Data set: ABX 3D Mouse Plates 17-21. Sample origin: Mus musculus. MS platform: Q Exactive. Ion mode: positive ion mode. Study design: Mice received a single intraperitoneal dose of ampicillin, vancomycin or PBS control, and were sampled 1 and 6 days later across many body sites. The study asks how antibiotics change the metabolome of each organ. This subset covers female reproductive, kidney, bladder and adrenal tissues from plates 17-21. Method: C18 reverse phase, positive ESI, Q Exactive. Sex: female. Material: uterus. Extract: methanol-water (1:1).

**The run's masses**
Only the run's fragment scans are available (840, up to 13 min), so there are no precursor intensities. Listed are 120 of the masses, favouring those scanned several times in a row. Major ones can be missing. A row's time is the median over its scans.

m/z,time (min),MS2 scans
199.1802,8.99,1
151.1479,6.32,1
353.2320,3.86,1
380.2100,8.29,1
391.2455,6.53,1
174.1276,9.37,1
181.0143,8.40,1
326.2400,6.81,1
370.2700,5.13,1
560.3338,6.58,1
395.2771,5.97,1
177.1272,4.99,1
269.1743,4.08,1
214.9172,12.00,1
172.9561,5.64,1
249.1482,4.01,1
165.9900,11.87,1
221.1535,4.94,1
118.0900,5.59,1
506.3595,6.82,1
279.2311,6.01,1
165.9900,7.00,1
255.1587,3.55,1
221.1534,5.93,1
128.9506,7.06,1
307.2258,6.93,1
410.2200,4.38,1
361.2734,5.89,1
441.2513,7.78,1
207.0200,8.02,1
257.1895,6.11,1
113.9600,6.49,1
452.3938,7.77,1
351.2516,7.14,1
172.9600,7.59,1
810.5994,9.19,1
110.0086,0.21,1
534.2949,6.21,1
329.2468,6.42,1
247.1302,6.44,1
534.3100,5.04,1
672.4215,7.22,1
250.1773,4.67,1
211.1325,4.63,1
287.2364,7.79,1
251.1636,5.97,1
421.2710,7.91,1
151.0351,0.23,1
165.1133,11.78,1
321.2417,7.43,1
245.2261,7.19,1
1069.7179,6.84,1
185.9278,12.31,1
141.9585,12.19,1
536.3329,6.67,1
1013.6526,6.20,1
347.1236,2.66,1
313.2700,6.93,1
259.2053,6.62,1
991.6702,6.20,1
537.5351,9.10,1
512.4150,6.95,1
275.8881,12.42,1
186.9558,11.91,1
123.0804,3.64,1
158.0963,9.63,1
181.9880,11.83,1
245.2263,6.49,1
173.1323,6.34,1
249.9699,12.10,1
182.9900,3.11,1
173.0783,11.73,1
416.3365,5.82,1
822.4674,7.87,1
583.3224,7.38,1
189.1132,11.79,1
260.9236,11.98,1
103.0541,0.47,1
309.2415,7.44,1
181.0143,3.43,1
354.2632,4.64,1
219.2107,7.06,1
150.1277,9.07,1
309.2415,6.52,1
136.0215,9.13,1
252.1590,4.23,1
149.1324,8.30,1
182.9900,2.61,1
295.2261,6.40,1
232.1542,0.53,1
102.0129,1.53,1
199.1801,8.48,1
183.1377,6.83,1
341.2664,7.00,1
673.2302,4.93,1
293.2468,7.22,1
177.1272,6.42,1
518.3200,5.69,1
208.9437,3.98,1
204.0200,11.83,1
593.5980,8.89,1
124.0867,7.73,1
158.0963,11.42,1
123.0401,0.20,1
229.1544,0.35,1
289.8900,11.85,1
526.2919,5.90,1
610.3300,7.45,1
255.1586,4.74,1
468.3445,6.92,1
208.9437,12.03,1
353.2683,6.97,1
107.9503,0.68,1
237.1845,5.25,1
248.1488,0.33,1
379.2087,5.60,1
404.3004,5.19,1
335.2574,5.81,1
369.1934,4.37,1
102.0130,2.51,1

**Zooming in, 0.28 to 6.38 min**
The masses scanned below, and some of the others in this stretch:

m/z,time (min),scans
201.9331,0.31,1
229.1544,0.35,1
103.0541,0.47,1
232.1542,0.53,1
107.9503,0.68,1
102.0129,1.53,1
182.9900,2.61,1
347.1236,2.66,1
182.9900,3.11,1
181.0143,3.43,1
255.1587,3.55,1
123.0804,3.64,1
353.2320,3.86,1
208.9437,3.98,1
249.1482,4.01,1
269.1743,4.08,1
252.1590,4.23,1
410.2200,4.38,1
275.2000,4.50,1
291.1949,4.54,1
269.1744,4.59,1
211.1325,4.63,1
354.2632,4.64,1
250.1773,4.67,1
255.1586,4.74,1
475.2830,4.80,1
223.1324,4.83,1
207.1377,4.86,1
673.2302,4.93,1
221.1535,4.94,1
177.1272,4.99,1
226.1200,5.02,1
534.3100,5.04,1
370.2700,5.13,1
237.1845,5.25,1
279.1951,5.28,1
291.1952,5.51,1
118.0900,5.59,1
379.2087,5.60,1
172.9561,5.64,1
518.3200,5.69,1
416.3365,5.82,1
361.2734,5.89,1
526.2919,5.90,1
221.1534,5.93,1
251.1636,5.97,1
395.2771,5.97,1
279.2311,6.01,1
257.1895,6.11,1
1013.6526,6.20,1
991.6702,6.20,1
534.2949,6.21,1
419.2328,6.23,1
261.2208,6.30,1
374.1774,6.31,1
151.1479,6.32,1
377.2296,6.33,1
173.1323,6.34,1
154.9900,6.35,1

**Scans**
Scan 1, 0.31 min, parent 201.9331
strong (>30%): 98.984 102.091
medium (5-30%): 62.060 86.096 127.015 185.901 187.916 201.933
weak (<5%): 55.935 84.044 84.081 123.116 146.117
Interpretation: No formula scored well. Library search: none.

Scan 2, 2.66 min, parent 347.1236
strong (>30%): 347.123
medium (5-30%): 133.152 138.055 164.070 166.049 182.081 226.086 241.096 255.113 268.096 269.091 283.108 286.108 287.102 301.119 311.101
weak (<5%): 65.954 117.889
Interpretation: Ion C17H19N2O6+, likely [M+H]+ of C17H18N2O6; structure open. (p = 0.78).
Fragment ions:
138.055 C7H8NO2+
164.070 C9H10NO2+
166.049 C8H8NO3+
182.081 C9H12NO3+
226.086 C14H12NO2+
241.096 C14H13N2O2+
255.113 C15H15N2O2+
268.096 C16H14NO3+
269.091 C15H13N2O3+
283.108 C16H15N2O3+
286.108 C16H16NO4+
287.102 C15H15N2O4+
301.119 C16H17N2O4+
347.123 precursor

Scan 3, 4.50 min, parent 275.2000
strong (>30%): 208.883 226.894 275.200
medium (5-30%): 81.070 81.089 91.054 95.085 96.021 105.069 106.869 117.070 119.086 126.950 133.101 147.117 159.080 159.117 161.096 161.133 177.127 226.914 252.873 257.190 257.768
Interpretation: Composition C18H27O2+; not identified further. (p = 1.00).
Fragment ions:
81.070 C6H9+
91.054 C7H7+
95.085 C7H11+
96.021 C5H4O2+•
105.069 C8H9+
117.070 C9H9+
119.086 C9H11+
133.101 C10H13+
147.117 C11H15+
159.080 C11H11O+
159.117 C12H15+
161.096 C11H13O+
161.133 C12H17+
177.127 C12H17O+
257.190 C18H25O+
275.200 precursor

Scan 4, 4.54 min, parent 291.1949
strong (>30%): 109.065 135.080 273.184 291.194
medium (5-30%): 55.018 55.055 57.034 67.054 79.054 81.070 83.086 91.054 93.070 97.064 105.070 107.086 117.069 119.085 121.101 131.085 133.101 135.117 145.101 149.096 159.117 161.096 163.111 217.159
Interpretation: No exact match. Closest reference: FA 18:3;O ([M+H-H2O]+ 277.2162), shifted by +13.9793 (+O -H2). 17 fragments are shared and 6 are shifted. Ion formula C18H27O3+. Treat the relationship as a lead only.
Fragment ions:
55.055 C4H7+
67.054 C5H7+
79.054 C6H7+
81.070 C6H9+
83.086 C6H11+
91.054 C7H7+
93.070 C7H9+
97.064 C6H9O+
105.070 C8H9+
107.086 C8H11+
109.065 C7H9O+
117.069 C9H9+
119.085 C9H11+
121.101 C9H13+
131.085 C10H11+
133.101 C10H13+
135.080 C9H11O+
135.117 C10H15+
145.101 C11H13+
149.096 C10H13O+
159.117 C12H15+
161.096 C11H13O+
163.111 C11H15O+
291.194 precursor

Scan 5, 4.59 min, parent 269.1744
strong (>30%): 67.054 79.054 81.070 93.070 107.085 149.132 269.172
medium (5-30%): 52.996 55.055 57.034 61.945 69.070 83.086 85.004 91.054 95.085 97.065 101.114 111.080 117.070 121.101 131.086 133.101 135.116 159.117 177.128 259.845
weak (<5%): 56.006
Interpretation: Candidate ion formulas, none certain: C15H25O4+ 0.89. Assuming C15H25O4+: assigned ions: 177.128 C12H17O+, 159.117 C12H15+, 149.132 C11H17+, 135.116 C10H15+, 133.101 C10H13+, 131.086 C10H11+, 121.101 C9H13+, 117.070 C9H9+, 111.080 C7H11O+, 107.085 C8H11+, 97.065 C6H9O+, 95.085 C7H11+, 93.070 C7H9+, 91.054 C7H7+, 83.086 C6H11+, 81.070 C6H9+, 79.054 C6H7+, 69.070 C5H9+, 67.054 C5H7+, 57.034 C3H5O+, 55.055 C4H7+. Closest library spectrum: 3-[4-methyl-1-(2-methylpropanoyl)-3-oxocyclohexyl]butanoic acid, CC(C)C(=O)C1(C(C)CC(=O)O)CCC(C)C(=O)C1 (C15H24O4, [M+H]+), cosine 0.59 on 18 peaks; too weak to name it.

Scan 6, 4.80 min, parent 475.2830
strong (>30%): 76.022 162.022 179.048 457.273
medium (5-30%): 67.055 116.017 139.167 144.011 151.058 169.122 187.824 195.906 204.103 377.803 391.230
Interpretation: Composition C23H43N2O6S+; not identified further. (p = 0.93).
Fragment ions:
67.055 C5H7+
76.022 C2H6NS+
116.017 C4H6NOS+
144.011 C5H6NO2S+
151.058 C9H11S+
162.022 C5H8NO3S+
169.122 C10H17O2+
204.103 C12H14NO2+
457.273 C23H41N2O5S+
Possible structures for C23H42N2O6S [M+H]+ (probability):
O=C(O)CCCCCCCCCCCCCCCCC(=O)NC(CS)C(=O)NCC(=O)O (in silico) 8%
CCCCCCCCCCCCC=CC(SCC(N)C(=O)NCC(=O)O)C(O)CC(=O)O 5%
not listed 87%

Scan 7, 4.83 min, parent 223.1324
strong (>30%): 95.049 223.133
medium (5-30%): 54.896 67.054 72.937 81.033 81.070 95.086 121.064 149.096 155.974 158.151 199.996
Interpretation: Composition C13H19O3+; not identified further. (p = 0.95).
Fragment ions:
67.054 C5H7+
81.033 C5H5O+
81.070 C6H9+
95.049 C6H7O+
95.086 C7H11+
121.064 C8H9O+
149.096 C10H13O+
223.133 precursor

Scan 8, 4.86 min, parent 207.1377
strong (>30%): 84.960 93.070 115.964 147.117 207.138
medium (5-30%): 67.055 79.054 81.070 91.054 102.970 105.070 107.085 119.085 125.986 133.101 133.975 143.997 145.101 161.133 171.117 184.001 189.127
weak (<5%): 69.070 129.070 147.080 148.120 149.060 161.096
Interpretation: Composition C13H19O2+; not identified further. (p = 1.00).
Fragment ions:
67.055 C5H7+
79.054 C6H7+
81.070 C6H9+
91.054 C7H7+
93.070 C7H9+
105.070 C8H9+
107.085 C8H11+
119.085 C9H11+
133.101 C10H13+
145.101 C11H13+
147.080 C10H11O+
147.117 C11H15+
149.060 C9H9O2+
161.096 C11H13O+
161.133 C12H17+
171.117 C13H15+
189.127 C13H17O+
207.138 precursor

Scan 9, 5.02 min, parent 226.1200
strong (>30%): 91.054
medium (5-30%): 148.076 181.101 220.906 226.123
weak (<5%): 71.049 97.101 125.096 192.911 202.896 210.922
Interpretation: Composition C15H16NO+; not identified further. (p = 0.92).
Fragment ions:
91.054 C7H7+
148.076 C9H10NO+
181.101 C14H13+
226.123 precursor

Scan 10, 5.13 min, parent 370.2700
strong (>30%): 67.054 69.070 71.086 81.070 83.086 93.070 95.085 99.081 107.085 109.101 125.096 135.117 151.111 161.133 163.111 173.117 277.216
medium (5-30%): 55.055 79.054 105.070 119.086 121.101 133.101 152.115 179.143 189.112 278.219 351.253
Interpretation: Formula only (level 4): C19H35N3O4, [M+H]+.
Fragment ions:
55.055 C4H7+
67.054 C5H7+
69.070 C5H9+
71.086 C5H11+
79.054 C6H7+
81.070 C6H9+
83.086 C6H11+
93.070 C7H9+
95.085 C7H11+
99.081 C6H11O+
105.070 C8H9+
107.085 C8H11+
109.101 C8H13+
119.086 C9H11+
121.101 C9H13+
125.096 C8H13O+
133.101 C10H13+
135.117 C10H15+
151.111 C10H15O+
161.133 C12H17+
163.111 C11H15O+
173.117 C9H17O3+
179.143 C12H19O+
189.112 C9H17O4+
277.216 C18H29O2+

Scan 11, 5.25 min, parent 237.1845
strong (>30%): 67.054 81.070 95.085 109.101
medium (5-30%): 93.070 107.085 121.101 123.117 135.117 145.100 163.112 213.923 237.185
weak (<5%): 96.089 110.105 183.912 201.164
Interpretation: Composition C15H25O2+; not identified further. (p = 1.00).
Fragment ions:
67.054 C5H7+
81.070 C6H9+
93.070 C7H9+
95.085 C7H11+
107.085 C8H11+
109.101 C8H13+
121.101 C9H13+
123.117 C9H15+
135.117 C10H15+
163.112 C11H15O+
237.185 precursor

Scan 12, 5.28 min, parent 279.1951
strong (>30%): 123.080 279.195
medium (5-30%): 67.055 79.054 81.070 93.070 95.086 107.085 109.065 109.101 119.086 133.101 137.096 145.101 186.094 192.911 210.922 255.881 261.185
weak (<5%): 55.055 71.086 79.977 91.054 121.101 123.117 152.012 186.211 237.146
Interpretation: Composition C17H27O3+; not identified further. (p = 0.99).
Fragment ions:
55.055 C4H7+
67.055 C5H7+
71.086 C5H11+
79.054 C6H7+
81.070 C6H9+
93.070 C7H9+
95.086 C7H11+
107.085 C8H11+
109.065 C7H9O+
109.101 C8H13+
119.086 C9H11+
123.080 C8H11O+
123.117 C9H15+
133.101 C10H13+
137.096 C9H13O+
145.101 C11H13+
261.185 C17H25O2+
279.195 precursor

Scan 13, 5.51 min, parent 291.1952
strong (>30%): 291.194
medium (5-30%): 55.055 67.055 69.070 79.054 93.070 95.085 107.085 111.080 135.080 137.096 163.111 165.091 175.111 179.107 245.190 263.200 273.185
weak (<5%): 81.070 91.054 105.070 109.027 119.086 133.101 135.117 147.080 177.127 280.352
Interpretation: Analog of FA 18:4; mass difference +13.9793, +O -H2. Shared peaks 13, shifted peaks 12. So [M+H]+ of C18H26O3. Treat the relationship as a lead only.
Fragment ions:
55.055 C4H7+
67.055 C5H7+
69.070 C5H9+
79.054 C6H7+
81.070 C6H9+
91.054 C7H7+
93.070 C7H9+
95.085 C7H11+
105.070 C8H9+
107.085 C8H11+
111.080 C7H11O+
119.086 C9H11+
133.101 C10H13+
135.080 C9H11O+
135.117 C10H15+
137.096 C9H13O+
147.080 C10H11O+
163.111 C11H15O+
165.091 C10H13O2+
175.111 C12H15O+
177.127 C12H17O+
179.107 C11H15O2+
273.185 C18H25O2+
291.194 precursor

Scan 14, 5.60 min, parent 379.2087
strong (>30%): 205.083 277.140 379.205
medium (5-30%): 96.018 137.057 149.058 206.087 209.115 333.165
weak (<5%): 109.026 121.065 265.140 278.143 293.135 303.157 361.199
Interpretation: Ion C19H32NaO6+, likely [M+Na]+ of C19H32O6; structure open. (p = 0.94).
Fragment ions:
109.026 C4H6NaO2+
137.057 C6H10NaO2+
149.058 C7H10NaO2+
205.083 C10H14NaO3+
209.115 C10H18NaO3+
277.140 C14H22NaO4+
293.135 C14H22NaO5+
379.205 precursor

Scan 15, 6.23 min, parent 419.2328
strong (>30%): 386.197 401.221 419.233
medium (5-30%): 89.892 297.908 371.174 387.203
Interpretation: Composition C26H31N2O3+; not identified further. (p = 0.95).
Fragment ions:
371.174 C24H23N2O2+
401.221 C26H29N2O2+
419.233 precursor

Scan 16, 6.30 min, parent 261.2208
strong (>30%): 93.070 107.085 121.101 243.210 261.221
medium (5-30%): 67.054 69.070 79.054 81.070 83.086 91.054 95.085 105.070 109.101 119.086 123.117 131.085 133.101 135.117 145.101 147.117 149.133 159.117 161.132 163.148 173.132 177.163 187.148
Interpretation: A weak lead: FA 18:3, C18H30O2, [M+H-H2O]+. (p = 0.54).
Fragment ions:
67.054 C5H7+
69.070 C5H9+
79.054 C6H7+
81.070 C6H9+
83.086 C6H11+
91.054 C7H7+
93.070 C7H9+
95.085 C7H11+
105.070 C8H9+
107.085 C8H11+
109.101 C8H13+
119.086 C9H11+
121.101 C9H13+
123.117 C9H15+
131.085 C10H11+
133.101 C10H13+
135.117 C10H15+
145.101 C11H13+
147.117 C11H15+
149.133 C11H17+
159.117 C12H15+
161.132 C12H17+
163.148 C12H19+
173.132 C13H17+
177.163 C13H21+
187.148 C14H19+
243.210 C18H27+
261.221 precursor

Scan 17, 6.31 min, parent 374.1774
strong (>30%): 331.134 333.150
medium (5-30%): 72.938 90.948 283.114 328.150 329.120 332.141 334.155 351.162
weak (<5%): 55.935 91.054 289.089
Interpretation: Reads as metal adduct ion. (p = 0.58)

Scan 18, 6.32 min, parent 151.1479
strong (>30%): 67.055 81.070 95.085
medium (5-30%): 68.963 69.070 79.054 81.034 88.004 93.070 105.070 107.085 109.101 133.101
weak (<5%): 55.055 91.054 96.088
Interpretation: Composition C11H19+; not identified further. (p = 1.00).
Fragment ions:
55.055 C4H7+
67.055 C5H7+
69.070 C5H9+
79.054 C6H7+
81.070 C6H9+
93.070 C7H9+
95.085 C7H11+
107.085 C8H11+
109.101 C8H13+

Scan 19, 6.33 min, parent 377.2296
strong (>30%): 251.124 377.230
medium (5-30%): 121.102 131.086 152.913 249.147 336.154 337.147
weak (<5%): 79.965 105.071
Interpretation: Ion C20H34NaO5+, likely [M+Na]+ of C20H34O5; structure open.

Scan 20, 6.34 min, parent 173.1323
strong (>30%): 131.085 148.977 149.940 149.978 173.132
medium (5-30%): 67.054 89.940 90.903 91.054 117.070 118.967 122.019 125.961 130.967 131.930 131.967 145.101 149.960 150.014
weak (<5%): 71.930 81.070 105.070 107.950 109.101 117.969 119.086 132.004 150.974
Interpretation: Composition C13H17+; not identified further. A better scan would help confirm this. Much of the strong signal is not assigned to this ion.

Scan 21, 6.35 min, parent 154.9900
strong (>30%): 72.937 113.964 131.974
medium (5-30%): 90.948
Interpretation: Reads as inorganic or metal-containing ion. (p = 0.80)

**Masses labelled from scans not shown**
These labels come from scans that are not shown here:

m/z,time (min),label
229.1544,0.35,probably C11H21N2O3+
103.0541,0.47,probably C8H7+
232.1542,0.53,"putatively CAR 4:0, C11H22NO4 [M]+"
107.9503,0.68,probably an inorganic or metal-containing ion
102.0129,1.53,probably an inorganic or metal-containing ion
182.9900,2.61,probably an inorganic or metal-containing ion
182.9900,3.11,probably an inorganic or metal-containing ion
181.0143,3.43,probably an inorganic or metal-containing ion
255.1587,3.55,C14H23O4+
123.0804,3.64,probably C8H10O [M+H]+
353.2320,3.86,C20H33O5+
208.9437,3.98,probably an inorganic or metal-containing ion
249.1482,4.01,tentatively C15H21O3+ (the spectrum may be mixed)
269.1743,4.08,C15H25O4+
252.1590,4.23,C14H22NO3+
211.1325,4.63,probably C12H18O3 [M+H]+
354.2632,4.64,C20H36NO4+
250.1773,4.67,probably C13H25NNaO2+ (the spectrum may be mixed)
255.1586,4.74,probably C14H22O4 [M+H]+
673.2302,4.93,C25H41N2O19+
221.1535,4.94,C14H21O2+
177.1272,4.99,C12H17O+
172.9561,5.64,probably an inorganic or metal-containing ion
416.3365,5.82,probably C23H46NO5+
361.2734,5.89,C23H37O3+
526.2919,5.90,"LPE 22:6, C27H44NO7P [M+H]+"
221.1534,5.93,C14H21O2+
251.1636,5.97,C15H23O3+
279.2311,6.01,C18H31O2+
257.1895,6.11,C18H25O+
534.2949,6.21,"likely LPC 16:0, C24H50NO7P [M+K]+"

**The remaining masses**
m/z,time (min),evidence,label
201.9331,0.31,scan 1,no label
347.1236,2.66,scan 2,probably C17H18N2O6 [M+H]+
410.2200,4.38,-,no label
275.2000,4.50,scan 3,C18H27O2+
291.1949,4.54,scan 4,C18H27O3+
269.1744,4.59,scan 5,no label
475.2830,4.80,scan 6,C23H43N2O6S+
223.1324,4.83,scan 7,C13H19O3+
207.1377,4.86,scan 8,C13H19O2+
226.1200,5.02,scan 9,C15H16NO+
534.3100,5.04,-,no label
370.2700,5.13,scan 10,probably C19H35N3O4 [M+H]+
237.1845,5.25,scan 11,C15H25O2+
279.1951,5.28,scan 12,C17H27O3+
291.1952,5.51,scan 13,probably C18H26O3 [M+H]+
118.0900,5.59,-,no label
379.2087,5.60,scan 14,probably C19H32O6 [M+Na]+
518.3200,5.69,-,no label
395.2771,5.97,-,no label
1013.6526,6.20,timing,probably [2M+Na]+ of the molecule that gives 534.2949 (likely LPC 16:0)
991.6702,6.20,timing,probably [2M+H]+ of the molecule that gives 534.2949 (likely LPC 16:0)
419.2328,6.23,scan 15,C26H31N2O3+
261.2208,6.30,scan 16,"tentatively FA 18:3, C18H30O2 [M+H-H2O]+"
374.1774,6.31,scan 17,probably a metal adduct ion
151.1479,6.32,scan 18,C11H19+
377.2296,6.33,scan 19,probably C20H34O5 [M+Na]+
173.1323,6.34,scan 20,probably C13H17+ (the spectrum may be mixed)
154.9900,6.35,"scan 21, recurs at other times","probably an inorganic or metal-containing ion (perhaps background, or a peak's tail)"

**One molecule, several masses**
- At 6.21 min, 3 masses probably come from one molecule, likely LPC 16:0 (C24H50NO7P): 534.2949 [M+K]+, 991.6702 [2M+H]+ and 1013.6526 [2M+Na]+.